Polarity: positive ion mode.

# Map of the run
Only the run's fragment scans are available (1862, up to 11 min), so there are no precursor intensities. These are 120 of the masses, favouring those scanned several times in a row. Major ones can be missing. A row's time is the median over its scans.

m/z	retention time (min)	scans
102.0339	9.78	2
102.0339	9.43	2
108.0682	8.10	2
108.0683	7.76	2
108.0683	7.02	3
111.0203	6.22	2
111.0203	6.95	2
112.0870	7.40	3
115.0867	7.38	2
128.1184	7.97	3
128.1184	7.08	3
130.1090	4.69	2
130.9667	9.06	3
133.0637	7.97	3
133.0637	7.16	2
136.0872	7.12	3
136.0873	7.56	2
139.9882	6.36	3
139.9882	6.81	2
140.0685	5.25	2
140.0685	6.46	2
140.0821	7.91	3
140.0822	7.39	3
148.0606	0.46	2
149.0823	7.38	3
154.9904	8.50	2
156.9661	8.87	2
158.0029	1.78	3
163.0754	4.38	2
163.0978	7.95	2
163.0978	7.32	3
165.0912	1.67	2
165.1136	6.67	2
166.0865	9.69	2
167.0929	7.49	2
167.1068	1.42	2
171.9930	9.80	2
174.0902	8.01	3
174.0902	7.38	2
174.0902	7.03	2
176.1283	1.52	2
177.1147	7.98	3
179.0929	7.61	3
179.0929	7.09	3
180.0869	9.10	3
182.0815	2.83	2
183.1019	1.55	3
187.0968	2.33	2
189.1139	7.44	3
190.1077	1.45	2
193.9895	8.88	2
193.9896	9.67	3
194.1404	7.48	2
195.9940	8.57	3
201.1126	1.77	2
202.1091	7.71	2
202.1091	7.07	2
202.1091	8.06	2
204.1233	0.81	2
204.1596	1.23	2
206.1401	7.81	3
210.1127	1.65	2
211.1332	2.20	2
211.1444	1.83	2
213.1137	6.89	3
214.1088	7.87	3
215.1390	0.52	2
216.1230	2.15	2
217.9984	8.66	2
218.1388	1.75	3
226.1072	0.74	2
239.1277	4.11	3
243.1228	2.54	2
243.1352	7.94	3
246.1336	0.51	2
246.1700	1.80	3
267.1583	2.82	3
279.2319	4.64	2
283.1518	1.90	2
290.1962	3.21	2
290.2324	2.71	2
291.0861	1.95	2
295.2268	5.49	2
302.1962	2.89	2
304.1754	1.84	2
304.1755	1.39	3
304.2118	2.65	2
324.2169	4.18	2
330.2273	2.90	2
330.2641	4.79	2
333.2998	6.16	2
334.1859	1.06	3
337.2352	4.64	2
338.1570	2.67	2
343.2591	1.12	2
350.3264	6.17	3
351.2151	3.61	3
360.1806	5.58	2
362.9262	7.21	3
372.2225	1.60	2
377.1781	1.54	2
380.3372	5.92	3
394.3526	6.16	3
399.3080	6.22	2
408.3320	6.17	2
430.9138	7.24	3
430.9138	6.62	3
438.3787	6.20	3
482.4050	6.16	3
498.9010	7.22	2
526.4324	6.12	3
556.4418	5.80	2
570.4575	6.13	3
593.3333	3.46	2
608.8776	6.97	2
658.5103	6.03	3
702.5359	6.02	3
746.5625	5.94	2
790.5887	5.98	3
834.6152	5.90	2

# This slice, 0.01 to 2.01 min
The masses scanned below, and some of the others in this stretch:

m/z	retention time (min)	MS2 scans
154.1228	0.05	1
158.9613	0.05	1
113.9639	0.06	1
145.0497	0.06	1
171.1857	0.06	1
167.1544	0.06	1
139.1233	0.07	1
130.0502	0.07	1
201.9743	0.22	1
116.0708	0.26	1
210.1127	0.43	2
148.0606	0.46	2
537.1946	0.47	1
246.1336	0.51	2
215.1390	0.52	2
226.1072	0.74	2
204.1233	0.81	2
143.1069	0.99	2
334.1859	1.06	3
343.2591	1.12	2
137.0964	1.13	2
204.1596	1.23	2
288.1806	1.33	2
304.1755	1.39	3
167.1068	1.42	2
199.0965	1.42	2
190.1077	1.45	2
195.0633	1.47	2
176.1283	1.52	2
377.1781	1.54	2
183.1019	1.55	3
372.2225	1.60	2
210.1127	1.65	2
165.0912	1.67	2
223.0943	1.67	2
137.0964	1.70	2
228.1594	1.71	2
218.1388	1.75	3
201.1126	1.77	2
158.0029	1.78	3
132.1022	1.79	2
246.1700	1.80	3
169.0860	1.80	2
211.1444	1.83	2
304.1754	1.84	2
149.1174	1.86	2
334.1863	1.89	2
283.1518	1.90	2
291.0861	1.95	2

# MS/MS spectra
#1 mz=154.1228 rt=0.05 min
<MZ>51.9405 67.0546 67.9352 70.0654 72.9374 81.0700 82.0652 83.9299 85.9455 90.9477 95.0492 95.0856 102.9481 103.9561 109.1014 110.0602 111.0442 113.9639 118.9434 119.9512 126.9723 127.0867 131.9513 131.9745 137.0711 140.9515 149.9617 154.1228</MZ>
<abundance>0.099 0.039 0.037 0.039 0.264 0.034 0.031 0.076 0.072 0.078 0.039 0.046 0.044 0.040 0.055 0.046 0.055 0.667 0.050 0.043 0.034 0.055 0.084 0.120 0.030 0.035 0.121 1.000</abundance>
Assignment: Ion formula probably C9H16NO+. This scan alone may not settle the call. Much of the strong signal is not assigned to this ion.

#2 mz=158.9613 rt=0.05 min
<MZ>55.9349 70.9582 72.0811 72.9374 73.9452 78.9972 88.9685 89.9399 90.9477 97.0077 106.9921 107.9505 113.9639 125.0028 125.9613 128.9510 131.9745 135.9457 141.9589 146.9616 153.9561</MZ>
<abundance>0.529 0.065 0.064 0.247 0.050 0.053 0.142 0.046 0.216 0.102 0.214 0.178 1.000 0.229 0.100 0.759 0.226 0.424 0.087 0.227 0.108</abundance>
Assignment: Reads as salt cluster ion. Estimated probability 0.80.

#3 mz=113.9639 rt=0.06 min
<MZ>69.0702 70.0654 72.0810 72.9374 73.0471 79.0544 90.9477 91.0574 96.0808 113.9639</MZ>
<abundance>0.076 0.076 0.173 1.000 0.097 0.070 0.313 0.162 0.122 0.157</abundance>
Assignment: Likely iron adduct ion: FeC2H4NO+. Estimated probability 0.97.

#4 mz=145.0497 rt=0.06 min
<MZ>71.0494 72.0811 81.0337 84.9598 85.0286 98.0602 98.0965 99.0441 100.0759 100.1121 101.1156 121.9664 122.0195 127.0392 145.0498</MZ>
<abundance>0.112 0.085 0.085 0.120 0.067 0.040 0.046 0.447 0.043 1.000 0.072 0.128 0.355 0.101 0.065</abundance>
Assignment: The ion is C6H9O4+. Much of the strong signal is not assigned to this ion.

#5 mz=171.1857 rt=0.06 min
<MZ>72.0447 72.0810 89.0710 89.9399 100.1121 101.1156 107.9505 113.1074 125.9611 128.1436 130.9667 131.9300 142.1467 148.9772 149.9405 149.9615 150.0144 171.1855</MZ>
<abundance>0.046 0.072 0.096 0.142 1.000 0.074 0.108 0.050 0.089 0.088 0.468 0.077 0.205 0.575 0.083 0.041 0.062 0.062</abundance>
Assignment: The ion is C10H23N2+. This scan alone may not settle the call.

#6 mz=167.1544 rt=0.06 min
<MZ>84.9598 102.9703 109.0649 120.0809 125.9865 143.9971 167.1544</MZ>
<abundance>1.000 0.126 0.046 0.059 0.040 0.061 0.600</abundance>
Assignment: Ion formula probably C10H19N2+. This spectrum alone may not be enough to confirm it. Much of the strong signal is not assigned to this ion.

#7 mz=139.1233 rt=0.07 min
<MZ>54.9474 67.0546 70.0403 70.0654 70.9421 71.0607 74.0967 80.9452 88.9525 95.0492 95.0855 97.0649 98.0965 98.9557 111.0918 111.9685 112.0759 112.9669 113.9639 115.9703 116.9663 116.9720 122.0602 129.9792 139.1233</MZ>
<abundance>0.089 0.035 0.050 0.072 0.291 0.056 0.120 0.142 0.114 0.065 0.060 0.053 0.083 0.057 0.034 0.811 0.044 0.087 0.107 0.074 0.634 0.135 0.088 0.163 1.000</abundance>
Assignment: Ion formula probably C8H15N2+. This spectrum alone may not be enough to confirm it. Much of the strong signal is not assigned to this ion.

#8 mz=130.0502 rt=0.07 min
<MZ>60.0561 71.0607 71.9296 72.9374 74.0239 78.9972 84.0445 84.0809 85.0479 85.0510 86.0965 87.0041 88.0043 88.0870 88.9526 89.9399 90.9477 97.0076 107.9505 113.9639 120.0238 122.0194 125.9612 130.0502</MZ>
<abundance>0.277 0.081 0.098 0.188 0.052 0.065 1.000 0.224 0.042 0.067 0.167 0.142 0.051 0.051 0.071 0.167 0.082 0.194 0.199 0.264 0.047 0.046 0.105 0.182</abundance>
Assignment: Ion formula probably C5H8NO3+.

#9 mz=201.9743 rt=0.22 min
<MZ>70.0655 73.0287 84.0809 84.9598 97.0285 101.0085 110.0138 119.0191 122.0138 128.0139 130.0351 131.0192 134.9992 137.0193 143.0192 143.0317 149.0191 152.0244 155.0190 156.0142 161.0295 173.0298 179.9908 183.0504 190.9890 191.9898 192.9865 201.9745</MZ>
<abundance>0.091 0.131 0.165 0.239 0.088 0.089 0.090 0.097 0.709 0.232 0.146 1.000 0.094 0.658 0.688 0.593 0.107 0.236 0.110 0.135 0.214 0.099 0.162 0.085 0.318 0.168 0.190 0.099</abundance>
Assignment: No confident formula. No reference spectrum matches.

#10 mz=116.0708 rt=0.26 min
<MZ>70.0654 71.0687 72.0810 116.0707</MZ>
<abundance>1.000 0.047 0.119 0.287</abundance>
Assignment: [M+H]+ of C5H9NO2; a weak lead is Proline, O=C(O)C1CCCN1 or something close to it. Estimated probability 0.52. Class: Carboxylic acids and derivatives.
Possible structures for C5H9NO2 [M+H]+ (probability): Proline, O=C(O)C1CCCN1 (0.44) | something else (0.56)
Peak assignments: 70.0654: C4H8N+ | 72.0810: C4H10N+ | 116.0707: C5H10NO2+ precursor

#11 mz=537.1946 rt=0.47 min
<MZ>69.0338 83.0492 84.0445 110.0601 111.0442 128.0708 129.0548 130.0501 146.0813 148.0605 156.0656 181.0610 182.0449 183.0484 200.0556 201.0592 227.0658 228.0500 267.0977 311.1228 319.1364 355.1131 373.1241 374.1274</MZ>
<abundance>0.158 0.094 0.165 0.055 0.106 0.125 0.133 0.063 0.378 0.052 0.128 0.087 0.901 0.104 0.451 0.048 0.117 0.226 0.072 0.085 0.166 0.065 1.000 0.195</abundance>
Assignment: Small ions: 156.0656 C7H10NO3+, 148.0605 C5H10NO4+, 146.0813 C6H12NO3+, 130.0501 C5H8NO3+, 129.0548 C6H9O3+, 128.0708 C6H10NO2+, 111.0442 C6H7O2+, 110.0601 C6H8NO+, 84.0445 C4H6NO+, 83.0492 C5H7O+, 69.0338 C4H5O+. Often a marker: 84.0445 (glutamate or glutamine fragment); isomers are possible. No confident formula. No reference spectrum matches.

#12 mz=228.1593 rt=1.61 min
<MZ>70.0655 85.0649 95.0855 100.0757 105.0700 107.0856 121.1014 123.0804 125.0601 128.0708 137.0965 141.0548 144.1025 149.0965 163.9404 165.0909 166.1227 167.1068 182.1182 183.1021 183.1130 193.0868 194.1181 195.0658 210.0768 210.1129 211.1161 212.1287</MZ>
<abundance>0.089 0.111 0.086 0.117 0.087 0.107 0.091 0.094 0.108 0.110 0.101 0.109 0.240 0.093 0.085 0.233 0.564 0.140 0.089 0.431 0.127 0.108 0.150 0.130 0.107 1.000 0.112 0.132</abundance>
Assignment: Ion formula probably C12H22NO3+. Estimated probability 0.87.
Peak assignments: 70.0655: C4H8N+ | 85.0649: C5H9O+ | 95.0855: C7H11+ | 100.0757: C5H10NO+ | 105.0700: C8H9+ | 107.0856: C8H11+ | 121.1014: C9H13+ | 123.0804: C8H11O+ | 125.0601: C7H9O2+ | 128.0708: C6H10NO2+ | 137.0965: C9H13O+ | 141.0548: C7H9O3+ | 144.1025: C7H14NO2+ | 149.0965: C10H13O+ | 165.0909: C10H13O2+ | 166.1227: C10H16NO+ | 167.1068: C10H15O2+ | 182.1182: C10H16NO2+ | 183.1021: C10H15O3+ | 194.1181: C11H16NO2+ | 212.1287: C11H18NO3+

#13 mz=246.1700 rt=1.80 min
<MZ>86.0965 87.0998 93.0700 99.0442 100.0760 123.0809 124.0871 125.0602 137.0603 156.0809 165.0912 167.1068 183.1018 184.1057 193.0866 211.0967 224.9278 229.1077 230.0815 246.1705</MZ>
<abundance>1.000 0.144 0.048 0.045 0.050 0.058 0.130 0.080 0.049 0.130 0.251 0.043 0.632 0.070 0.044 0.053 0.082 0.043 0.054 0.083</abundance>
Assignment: The ion is C12H24NO4+. Estimated probability 0.99.
Peak assignments: 86.0965: C5H12N+ | 93.0700: C7H9+ | 99.0442: C5H7O2+ | 100.0760: C5H10NO+ | 123.0809: C8H11O+ | 125.0602: C7H9O2+ | 165.0912: C10H13O2+ | 167.1068: C10H15O2+ | 183.1018: C10H15O3+ | 246.1705: C12H24NO4+ precursor

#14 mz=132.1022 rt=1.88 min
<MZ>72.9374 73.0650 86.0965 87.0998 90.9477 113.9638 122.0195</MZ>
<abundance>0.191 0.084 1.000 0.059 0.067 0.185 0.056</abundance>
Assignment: C6H14NO2+; most likely C6H13NO2 as [M+H]+. No structure assigned. Estimated probability 0.99. Class: Carboxylic acids and derivatives.
Possible structures for C6H13NO2 [M+H]+ (probability): Leucine, CC(C)CC(N)C(=O)O (0.23) | Isoleucine, CCC(C)C(N)C(=O)O (0.12) | Norleucine, CCCCC(N)C(=O)O (0.05) | something else (0.60)
Peak assignments: 73.0650: C4H9O+ | 86.0965: C5H12N+

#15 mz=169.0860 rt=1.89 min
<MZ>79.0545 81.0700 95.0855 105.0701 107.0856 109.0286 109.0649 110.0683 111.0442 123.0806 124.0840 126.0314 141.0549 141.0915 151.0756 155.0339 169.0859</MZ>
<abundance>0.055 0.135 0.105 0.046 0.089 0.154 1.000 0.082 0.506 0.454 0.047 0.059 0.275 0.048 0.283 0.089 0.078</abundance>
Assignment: The ion is C9H13O3+. Estimated probability 1.00.
Possible structures for C9H12O3 [M+H]+ (probability): 3-methyl-2-(3-oxobutyl)-2H-furan-5-one, CC(=O)CCC1OC(=O)C=C1C (0.16) | Epoxyoxophorone, CC1(C)CC(=O)C2OC2(C)C1=O (0.04) | 2-(3-oxobutyl)cyclopentane-1,3-dione, CC(=O)CCC1C(=O)CCC1=O (0.03) | CC(=O)CCC1=C(C)COC1=O (in silico) (0.03) | something else (0.74)
Peak assignments: 79.0545: C6H7+ | 81.0700: C6H9+ | 95.0855: C7H11+ | 105.0701: C8H9+ | 107.0856: C8H11+ | 109.0286: C6H5O2+ | 109.0649: C7H9O+ | 111.0442: C6H7O2+ | 123.0806: C8H11O+ | 141.0549: C7H9O3+ | 141.0915: C8H13O2+ | 151.0756: C9H11O2+ | 169.0859: C9H13O3+ precursor

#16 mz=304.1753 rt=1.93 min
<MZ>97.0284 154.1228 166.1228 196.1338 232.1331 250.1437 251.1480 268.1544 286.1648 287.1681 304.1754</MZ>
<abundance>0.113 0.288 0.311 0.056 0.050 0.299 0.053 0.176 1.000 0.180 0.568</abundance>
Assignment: C14H26NO6+; most likely C14H25NO6 as [M+H]+. No structure assigned. Estimated probability 0.99.
Possible structures for C14H25NO6 [M+H]+ (probability): O=C(O)CC1(CNCC2(O)OCC(O)C2O)CCCCC1 (in silico) (0.14) | CC(C)CC1CC(=O)N(CC2(O)OCC(O)C(O)C2O)C1 (0.03) | something else (0.83)
Peak assignments: 97.0284: C5H5O2+ | 154.1228: C9H16NO+ | 166.1228: C10H16NO+ | 196.1338: C11H18NO2+ | 232.1331: C14H18NO2+ | 250.1437: C14H20NO3+ | 268.1544: C14H22NO4+ | 286.1648: C14H24NO5+ | 304.1754: C14H26NO6+ precursor

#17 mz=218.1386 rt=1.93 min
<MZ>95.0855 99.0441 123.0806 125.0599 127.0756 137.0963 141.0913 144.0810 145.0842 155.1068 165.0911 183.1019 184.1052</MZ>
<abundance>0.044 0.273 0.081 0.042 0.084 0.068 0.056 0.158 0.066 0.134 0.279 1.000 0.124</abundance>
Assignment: C10H20NO4+; most likely C10H16O4 as [M+NH4]+. No structure assigned. Estimated probability 0.98.
Possible structures for C10H16O4 [M+NH4]+ (probability): 6,9-dioxo-decanoic acid, CC(=O)CCC(=O)CCCCC(=O)O (0.17) | something else (0.83)
Peak assignments: 95.0855: C7H11+ | 99.0441: C5H7O2+ | 123.0806: C8H11O+ | 125.0599: C7H9O2+ | 127.0756: C7H11O2+ | 137.0963: C9H13O+ | 141.0913: C8H13O2+ | 155.1068: C9H15O2+ | 165.0911: C10H13O2+ | 183.1019: C10H15O3+

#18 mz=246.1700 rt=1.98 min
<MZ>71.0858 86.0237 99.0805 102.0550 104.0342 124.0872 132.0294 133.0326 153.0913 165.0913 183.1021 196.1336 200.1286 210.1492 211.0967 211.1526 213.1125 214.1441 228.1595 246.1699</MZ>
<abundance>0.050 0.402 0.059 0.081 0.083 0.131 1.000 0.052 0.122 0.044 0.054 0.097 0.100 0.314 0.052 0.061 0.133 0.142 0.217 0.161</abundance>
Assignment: The ion is C12H24NO4+. Estimated probability 0.99.
Peak assignments: 71.0858: C5H11+ | 86.0237: C3H4NO2+ | 99.0805: C6H11O+ | 102.0550: C4H8NO2+ | 104.0342: C3H6NO3+ | 132.0294: C4H6NO4+ | 153.0913: C9H13O2+ | 165.0913: C10H13O2+ | 183.1021: C10H15O3+ | 196.1336: C11H18NO2+ | 200.1286: C10H18NO3+ | 210.1492: C12H20NO2+ | 214.1441: C11H20NO3+ | 228.1595: C12H22NO3+ | 246.1699: C12H24NO4+ precursor

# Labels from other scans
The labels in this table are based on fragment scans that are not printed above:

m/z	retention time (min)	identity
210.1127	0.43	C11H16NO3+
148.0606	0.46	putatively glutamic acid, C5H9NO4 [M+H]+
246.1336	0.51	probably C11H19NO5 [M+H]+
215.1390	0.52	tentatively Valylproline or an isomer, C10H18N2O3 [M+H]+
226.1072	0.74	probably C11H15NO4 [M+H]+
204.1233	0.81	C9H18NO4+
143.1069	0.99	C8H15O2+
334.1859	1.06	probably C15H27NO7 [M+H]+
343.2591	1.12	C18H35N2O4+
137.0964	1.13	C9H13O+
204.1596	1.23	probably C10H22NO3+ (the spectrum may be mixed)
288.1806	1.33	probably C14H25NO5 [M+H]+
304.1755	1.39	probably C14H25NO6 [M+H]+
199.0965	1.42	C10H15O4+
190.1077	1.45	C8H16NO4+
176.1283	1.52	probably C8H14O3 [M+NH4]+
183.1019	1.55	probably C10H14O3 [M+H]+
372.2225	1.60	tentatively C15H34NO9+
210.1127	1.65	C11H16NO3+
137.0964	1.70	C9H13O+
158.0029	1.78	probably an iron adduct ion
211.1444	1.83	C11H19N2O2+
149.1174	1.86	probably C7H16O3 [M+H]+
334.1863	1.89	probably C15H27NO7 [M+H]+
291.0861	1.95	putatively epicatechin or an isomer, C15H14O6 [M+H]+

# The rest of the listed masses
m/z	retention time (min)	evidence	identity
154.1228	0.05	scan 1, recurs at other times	tentatively C9H16NO+ (the spectrum may be mixed) (perhaps background, or a peak's tail)
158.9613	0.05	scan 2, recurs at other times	probably a salt cluster ion (perhaps background, or a peak's tail)
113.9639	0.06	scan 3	probably an iron adduct ion
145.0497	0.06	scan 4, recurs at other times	probably C6H9O4+ (the spectrum may be mixed) (perhaps background, or a peak's tail)
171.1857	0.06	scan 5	probably C10H23N2+
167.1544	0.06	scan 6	tentatively C10H19N2+ (the spectrum may be mixed)
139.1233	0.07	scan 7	tentatively C8H15N2+ (the spectrum may be mixed)
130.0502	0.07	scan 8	tentatively C5H8NO3+
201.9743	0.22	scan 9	not assigned
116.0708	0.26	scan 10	tentatively Proline or an isomer, C5H9NO2 [M+H]+
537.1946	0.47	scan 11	not assigned
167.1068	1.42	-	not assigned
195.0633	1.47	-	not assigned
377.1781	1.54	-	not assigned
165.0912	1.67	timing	probably [M+H-2H2O]+ of the molecule that gives 218.1388 (C10H16O4)
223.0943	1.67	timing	probably [M+Na]+ of the molecule that gives 218.1388 (C10H16O4)
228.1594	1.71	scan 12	tentatively C12H22NO3+
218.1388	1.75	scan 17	probably C10H16O4 [M+NH4]+
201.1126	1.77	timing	probably [M+H]+ of the molecule that gives 218.1388 (C10H16O4)
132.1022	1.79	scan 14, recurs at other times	probably C6H13NO2 [M+H]+ (perhaps background, or a peak's tail)
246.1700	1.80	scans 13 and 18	C12H24NO4+
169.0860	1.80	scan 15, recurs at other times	C9H13O3+ (perhaps background, or a peak's tail)
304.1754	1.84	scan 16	probably C14H25NO6 [M+H]+
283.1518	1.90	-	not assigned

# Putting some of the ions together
- At 1.75 min, 4 masses probably come from one molecule, C10H16O4: 218.1388 [M+NH4]+, 201.1126 [M+H]+, 223.0943 [M+Na]+ and 165.0912 [M+H-2H2O]+.